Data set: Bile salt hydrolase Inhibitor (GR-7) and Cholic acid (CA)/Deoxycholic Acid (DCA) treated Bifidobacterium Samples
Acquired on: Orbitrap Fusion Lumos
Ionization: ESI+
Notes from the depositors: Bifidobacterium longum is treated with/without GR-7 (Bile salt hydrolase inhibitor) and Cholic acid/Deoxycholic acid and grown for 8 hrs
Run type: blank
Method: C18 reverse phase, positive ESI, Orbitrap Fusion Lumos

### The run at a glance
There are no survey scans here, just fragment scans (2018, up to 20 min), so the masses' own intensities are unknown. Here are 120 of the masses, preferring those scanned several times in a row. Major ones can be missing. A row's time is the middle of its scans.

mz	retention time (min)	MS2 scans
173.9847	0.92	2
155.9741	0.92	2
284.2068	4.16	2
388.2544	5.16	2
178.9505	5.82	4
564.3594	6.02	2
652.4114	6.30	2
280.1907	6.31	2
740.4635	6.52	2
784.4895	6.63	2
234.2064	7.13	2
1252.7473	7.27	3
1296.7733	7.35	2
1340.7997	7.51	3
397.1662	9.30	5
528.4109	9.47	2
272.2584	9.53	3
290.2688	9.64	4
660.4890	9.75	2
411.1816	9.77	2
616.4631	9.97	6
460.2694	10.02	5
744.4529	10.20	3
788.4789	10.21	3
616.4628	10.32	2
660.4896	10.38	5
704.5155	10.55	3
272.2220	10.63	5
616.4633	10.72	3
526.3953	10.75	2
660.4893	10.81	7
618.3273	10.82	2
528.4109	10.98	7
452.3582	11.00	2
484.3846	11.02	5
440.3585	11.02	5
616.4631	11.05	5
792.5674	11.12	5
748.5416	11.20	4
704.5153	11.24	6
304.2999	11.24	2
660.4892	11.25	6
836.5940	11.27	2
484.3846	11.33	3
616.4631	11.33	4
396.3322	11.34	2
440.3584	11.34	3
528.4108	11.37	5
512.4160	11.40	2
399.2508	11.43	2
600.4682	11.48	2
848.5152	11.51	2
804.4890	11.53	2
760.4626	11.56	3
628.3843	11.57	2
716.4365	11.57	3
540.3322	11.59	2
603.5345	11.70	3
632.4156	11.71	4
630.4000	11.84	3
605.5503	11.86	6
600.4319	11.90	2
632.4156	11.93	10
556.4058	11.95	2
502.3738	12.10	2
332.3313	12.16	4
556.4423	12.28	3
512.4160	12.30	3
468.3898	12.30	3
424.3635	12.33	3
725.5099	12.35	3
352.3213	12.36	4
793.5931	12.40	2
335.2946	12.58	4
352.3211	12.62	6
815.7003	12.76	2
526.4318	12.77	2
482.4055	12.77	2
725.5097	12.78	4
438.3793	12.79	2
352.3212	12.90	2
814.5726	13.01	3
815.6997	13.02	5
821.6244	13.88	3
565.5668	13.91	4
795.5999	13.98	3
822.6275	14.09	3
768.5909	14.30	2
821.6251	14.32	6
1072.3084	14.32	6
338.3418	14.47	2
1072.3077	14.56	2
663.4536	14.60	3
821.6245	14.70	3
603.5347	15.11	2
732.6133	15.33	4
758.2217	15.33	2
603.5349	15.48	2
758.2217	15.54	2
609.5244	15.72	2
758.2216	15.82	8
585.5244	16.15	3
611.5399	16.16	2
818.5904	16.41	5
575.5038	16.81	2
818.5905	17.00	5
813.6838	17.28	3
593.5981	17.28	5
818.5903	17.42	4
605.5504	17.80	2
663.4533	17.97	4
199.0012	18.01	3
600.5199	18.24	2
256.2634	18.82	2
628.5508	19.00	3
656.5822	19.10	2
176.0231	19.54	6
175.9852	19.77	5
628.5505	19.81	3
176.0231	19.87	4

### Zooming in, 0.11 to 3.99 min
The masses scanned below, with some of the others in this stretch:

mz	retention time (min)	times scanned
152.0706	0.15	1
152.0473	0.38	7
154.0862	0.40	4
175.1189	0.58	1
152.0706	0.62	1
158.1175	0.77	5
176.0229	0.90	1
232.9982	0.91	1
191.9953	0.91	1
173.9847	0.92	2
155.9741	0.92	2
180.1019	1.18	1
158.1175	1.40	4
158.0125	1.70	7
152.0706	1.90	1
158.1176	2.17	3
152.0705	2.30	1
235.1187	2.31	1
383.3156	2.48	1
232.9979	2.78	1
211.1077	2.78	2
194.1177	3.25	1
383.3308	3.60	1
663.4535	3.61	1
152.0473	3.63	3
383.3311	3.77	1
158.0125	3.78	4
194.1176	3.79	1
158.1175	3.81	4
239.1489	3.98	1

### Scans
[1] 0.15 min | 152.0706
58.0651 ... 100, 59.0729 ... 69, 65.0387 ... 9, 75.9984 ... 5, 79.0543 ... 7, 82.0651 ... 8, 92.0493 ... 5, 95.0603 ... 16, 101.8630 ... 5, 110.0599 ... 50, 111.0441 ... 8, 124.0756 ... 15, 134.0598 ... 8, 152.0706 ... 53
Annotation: Ion formula C8H10NO2+; adduct and structure open.

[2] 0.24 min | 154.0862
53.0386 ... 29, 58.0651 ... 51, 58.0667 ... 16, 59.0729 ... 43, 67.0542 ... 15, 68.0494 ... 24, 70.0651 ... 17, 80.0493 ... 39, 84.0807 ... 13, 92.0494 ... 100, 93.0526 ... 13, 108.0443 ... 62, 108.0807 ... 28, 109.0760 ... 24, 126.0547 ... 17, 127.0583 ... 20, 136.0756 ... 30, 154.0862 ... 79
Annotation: Ion formula C8H12NO2+; adduct and structure open.
Peak formulas, by exact mass:
  m/z 53.0386 C4H5+
  m/z 58.0651 C3H8N+
  m/z 67.0542 C5H7+
  m/z 68.0494 C4H6N+
  m/z 70.0651 C4H8N+
  m/z 80.0493 C5H6N+
  m/z 84.0807 C5H10N+
  m/z 92.0494 C6H6N+
  m/z 108.0443 C6H6NO+
  m/z 108.0807 C7H10N+
  m/z 126.0547 C6H8NO2+
  m/z 136.0756 C8H10NO+
  m/z 154.0862 precursor

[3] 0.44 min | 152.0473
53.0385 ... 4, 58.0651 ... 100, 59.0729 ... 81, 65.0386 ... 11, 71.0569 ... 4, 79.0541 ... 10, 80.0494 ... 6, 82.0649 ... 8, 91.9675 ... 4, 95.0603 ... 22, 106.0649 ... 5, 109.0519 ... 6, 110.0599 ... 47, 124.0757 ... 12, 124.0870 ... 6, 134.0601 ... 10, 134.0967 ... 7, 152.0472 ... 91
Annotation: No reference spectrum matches. No confident formula. Low-mass fragments fit 80.0494 C5H6N+, 79.0541 C6H7+, 58.0651 C3H8N+.

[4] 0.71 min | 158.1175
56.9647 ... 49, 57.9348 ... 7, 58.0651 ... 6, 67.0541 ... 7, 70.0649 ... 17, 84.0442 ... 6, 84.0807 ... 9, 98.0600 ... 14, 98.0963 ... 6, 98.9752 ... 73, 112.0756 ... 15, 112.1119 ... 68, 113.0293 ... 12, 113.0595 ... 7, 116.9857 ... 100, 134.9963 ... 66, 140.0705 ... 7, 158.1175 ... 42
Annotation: Ion C8H16NO2+, likely [M+H]+ of C8H15NO2; structure open. Much of the strong signal is not assigned to this ion.

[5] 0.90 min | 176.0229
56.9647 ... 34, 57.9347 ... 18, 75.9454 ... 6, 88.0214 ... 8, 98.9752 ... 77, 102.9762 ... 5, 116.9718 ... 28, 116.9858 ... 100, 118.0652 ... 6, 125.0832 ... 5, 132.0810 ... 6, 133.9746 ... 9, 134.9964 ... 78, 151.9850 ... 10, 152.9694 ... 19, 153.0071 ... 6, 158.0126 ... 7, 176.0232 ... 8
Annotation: Likely inorganic or metal-containing ion.

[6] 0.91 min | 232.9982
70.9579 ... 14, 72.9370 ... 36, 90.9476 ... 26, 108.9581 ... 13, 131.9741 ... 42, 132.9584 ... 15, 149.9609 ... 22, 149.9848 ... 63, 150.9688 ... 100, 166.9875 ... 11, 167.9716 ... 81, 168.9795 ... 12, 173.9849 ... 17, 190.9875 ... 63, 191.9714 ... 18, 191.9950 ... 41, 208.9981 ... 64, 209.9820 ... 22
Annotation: Likely inorganic or metal-containing ion.

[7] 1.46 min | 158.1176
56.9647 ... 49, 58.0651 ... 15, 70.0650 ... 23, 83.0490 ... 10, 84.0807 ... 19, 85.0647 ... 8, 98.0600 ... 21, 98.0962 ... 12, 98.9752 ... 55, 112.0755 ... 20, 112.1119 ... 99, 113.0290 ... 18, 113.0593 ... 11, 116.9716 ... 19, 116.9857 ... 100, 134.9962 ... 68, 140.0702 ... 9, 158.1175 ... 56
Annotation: Ion C8H16NO2+, likely [M+H]+ of C8H15NO2; structure open.

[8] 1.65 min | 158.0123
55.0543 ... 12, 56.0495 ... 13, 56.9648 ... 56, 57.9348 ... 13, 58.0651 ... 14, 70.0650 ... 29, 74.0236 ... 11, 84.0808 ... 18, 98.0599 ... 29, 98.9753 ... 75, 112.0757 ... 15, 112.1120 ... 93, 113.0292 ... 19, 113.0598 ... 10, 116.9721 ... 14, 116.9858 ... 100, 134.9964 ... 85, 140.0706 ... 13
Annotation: Likely calcium adduct ion: CaC4H8NO3+.

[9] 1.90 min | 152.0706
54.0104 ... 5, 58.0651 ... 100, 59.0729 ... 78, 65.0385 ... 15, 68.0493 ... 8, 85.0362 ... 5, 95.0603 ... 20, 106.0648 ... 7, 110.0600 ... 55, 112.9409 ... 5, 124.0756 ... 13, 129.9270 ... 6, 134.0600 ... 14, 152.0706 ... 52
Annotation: Ion formula C8H10NO2+; adduct and structure open.

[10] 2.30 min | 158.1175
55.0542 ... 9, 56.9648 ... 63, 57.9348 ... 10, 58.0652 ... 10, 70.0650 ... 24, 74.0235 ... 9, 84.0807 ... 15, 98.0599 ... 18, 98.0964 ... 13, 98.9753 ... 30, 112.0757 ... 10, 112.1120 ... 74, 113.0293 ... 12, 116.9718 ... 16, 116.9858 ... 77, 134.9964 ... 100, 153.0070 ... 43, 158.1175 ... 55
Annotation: Ion C8H16NO2+, likely [M+H]+ of C8H15NO2; structure open. Much of the strong signal is not assigned to this ion.

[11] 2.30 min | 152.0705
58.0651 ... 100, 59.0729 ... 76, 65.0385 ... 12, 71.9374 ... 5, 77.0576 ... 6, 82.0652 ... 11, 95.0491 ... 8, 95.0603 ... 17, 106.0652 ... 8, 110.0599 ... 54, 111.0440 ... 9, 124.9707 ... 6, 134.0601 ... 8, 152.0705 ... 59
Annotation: Ion formula C8H10NO2+; adduct and structure open.

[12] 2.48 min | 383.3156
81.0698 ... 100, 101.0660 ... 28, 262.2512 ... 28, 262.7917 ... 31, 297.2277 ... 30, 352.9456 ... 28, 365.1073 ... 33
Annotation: Ion formula C23H43O4+; adduct and structure open. This scan alone may not settle the call.

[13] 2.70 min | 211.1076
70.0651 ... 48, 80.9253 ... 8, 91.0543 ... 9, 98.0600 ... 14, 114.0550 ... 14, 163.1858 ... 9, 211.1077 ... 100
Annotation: Ion C10H15N2O3+, likely [M+H]+ of C10H14N2O3; structure open. Class: Carboxylic acids and derivatives.
Candidates for C10H14N2O3 [M+H]+, with the chance of each:
  Cyclic-Pro-hyp, O=C1C2CC(O)CN2C(=O)C2CCCN12 0.31
  C=CCC1C(=O)N2CCCC2C(=O)N1O 0.06
  not listed 0.63
Peak formulas, by exact mass:
  m/z 70.0651 C4H8N+
  m/z 91.0543 C7H7+
  m/z 98.0600 C5H8NO+
  m/z 114.0550 C5H8NO2+
  m/z 211.1077 precursor

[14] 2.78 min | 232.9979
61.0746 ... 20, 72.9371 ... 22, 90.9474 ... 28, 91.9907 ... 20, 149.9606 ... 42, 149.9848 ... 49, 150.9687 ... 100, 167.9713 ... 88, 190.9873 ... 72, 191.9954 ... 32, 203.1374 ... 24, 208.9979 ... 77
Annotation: Likely inorganic or metal-containing ion.

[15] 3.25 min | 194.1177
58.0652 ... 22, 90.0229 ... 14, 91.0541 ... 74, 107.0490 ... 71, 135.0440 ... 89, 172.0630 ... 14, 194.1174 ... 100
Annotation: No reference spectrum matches. Candidate ion formulas, none certain: C11H16NO2+, score 0.68. The first would be C11H15NO2 as [M+H]+. Under C11H16NO2+: assigned ions: 135.0440 C8H7O2+, 107.0490 C7H7O+, 91.0541 C7H7+, 58.0652 C3H8N+. Precursor loses C3H9N to 135.0440.

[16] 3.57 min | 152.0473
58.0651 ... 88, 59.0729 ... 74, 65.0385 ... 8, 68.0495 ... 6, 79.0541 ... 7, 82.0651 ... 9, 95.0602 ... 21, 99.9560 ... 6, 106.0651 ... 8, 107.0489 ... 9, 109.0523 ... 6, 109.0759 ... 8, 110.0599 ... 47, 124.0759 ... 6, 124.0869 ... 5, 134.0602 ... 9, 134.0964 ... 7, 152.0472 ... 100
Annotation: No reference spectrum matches. No confident formula. Low-mass fragments fit 107.0489 C7H7O+, 79.0541 C6H7+, 68.0495 C4H6N+, 58.0651 C3H8N+.

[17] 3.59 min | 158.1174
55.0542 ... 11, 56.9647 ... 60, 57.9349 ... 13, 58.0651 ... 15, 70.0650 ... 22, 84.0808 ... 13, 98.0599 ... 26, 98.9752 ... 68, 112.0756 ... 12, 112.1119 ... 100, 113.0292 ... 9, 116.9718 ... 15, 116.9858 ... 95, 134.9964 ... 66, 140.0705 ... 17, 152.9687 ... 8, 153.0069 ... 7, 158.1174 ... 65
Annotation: Ion C8H16NO2+, likely [M+H]+ of C8H15NO2; structure open.

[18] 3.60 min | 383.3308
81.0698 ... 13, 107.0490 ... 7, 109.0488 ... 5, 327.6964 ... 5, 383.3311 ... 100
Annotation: Ion C27H43O+, likely [M+H]+ of C27H42O; structure open.
Candidates for C27H42O [M+H]+, with the chance of each:
  3,5-cholestadien-7-one, CC(C)CCCC(C)C1CCC2C3C(=O)C=C4C=CCCC4(C)C3CCC12C 0.38
  CC=CCCC1CCC(C2CCC(c3ccc(OCCCC)cc3)CC2)CC1 0.05
  CCCCCC1CCC(C2C=CC(COc3ccc(CCC)cc3)CC2)CC1 0.05
  not listed 0.52
Peak formulas, by exact mass:
  m/z 81.0698 C6H9+
  m/z 107.0490 C7H7O+
  m/z 383.3311 precursor

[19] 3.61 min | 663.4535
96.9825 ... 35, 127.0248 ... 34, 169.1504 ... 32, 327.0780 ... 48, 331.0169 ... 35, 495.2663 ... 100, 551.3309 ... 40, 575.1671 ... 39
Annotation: Tentative composition C42H64O4P+.

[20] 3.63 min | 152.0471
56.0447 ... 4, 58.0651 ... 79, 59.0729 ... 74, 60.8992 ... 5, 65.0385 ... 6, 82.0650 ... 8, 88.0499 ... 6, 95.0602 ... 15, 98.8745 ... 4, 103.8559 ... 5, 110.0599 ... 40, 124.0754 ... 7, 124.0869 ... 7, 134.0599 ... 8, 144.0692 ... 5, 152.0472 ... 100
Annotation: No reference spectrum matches. No confident formula. Low-mass fragments fit 58.0651 C3H8N+.

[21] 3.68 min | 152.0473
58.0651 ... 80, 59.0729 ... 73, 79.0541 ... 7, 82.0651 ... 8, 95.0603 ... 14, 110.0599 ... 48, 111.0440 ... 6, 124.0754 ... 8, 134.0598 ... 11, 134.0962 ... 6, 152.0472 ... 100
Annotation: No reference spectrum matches. No confident formula. Low-mass fragments fit 111.0440 C6H7O2+, 79.0541 C6H7+, 58.0651 C3H8N+.

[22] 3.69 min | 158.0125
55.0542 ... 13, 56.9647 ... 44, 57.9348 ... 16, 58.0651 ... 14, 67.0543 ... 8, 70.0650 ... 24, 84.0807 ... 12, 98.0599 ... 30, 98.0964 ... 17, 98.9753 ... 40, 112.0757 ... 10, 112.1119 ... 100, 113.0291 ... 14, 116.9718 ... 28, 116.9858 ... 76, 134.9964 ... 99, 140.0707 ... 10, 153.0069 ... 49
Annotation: Likely calcium adduct ion: CaC4H8NO3+.

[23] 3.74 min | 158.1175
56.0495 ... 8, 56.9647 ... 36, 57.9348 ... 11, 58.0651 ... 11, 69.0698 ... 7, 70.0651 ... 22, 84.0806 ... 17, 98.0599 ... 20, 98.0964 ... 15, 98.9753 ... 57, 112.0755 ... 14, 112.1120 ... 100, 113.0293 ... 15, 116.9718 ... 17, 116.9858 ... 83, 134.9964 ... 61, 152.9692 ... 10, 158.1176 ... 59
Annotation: Ion C8H16NO2+, likely [M+H]+ of C8H15NO2; structure open.

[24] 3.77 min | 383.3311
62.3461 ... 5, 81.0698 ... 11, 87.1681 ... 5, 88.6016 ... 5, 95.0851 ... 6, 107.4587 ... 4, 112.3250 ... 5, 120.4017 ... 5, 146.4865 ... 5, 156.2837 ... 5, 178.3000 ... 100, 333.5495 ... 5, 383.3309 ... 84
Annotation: Ion formula C27H43O+; adduct and structure open. This scan alone may not settle the call. Much of the strong signal is not assigned to this ion.

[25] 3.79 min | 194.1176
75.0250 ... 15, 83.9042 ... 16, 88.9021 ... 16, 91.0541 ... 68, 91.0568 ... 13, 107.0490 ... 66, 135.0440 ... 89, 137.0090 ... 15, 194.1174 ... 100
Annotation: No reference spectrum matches. Candidate ion formulas, none certain: C11H16NO2+, score 0.52. The first would be C11H15NO2 as [M+H]+. Under C11H16NO2+: assigned product ions: 135.0440 C8H7O2+, 107.0490 C7H7O+, 91.0541 C7H7+. Precursor loses C3H9N to 135.0440.

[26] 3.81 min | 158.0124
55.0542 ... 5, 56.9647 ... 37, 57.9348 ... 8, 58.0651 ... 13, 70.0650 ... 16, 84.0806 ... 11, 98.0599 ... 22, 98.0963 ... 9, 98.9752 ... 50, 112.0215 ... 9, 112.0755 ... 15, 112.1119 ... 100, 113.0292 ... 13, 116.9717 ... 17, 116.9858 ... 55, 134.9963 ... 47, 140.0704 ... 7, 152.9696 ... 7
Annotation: Likely calcium adduct ion: CaC4H8NO3+.

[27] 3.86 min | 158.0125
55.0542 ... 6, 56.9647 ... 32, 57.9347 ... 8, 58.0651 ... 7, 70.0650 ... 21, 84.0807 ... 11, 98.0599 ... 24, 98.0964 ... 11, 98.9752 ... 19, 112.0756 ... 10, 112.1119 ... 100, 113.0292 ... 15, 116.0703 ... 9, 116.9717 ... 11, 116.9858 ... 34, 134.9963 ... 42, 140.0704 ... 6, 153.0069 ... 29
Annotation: Likely calcium adduct ion: CaC4H8NO3+.

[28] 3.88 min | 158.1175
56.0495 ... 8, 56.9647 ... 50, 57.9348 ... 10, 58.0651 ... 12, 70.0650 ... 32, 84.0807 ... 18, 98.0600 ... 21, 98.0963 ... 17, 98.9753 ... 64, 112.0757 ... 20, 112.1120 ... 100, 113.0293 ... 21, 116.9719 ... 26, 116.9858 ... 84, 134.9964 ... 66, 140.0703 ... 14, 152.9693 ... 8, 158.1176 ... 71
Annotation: Ion C8H16NO2+, likely [M+H]+ of C8H15NO2; structure open.

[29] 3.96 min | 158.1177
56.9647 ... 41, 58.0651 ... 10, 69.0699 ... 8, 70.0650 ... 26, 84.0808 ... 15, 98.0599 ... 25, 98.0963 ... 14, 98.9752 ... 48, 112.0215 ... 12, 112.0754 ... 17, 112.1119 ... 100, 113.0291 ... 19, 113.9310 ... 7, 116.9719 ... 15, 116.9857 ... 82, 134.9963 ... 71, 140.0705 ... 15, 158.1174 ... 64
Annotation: Ion C8H16NO2+, likely [M+H]+ of C8H15NO2; structure open.

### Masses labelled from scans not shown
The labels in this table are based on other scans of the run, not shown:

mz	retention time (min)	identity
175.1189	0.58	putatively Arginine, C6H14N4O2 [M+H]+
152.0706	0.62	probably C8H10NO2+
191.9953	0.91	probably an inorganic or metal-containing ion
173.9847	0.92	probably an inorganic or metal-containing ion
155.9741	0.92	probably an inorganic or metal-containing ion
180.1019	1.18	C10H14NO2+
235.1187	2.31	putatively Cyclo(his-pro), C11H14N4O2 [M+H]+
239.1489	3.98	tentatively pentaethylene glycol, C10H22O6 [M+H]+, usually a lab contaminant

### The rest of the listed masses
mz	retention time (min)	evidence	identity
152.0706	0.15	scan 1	probably C8H10NO2+
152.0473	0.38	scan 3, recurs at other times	unlabelled (perhaps background, or a peak's tail)
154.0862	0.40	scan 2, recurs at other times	C8H12NO2+ (perhaps background, or a peak's tail)
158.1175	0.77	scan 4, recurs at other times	probably C8H15NO2 [M+H]+ (the spectrum may be mixed) (perhaps background, or a peak's tail)
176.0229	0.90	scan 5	probably an inorganic or metal-containing ion
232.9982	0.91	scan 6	probably an inorganic or metal-containing ion
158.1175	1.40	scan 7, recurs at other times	probably C8H15NO2 [M+H]+ (perhaps background, or a peak's tail)
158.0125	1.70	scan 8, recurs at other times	probably a calcium adduct ion (perhaps background, or a peak's tail)
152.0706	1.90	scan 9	probably C8H10NO2+
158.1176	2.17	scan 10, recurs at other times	probably C8H15NO2 [M+H]+ (the spectrum may be mixed) (perhaps background, or a peak's tail)
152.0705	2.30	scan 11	probably C8H10NO2+
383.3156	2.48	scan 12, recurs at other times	probably C23H43O4+ (perhaps background, or a peak's tail)
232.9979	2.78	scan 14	probably an inorganic or metal-containing ion
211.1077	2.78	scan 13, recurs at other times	probably C10H14N2O3 [M+H]+ (perhaps background, or a peak's tail)
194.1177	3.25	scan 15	unlabelled
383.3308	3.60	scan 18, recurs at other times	probably C27H42O [M+H]+ (perhaps background, or a peak's tail)
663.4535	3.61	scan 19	tentatively C42H64O4P+
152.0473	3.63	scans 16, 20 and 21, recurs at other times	unlabelled (perhaps background, or a peak's tail)
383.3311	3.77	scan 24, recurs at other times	probably C27H43O+ (the spectrum may be mixed) (perhaps background, or a peak's tail)
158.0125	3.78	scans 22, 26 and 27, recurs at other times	probably a calcium adduct ion (perhaps background, or a peak's tail)
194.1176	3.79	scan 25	unlabelled
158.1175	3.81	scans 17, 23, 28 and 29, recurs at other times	probably C8H15NO2 [M+H]+ (perhaps background, or a peak's tail)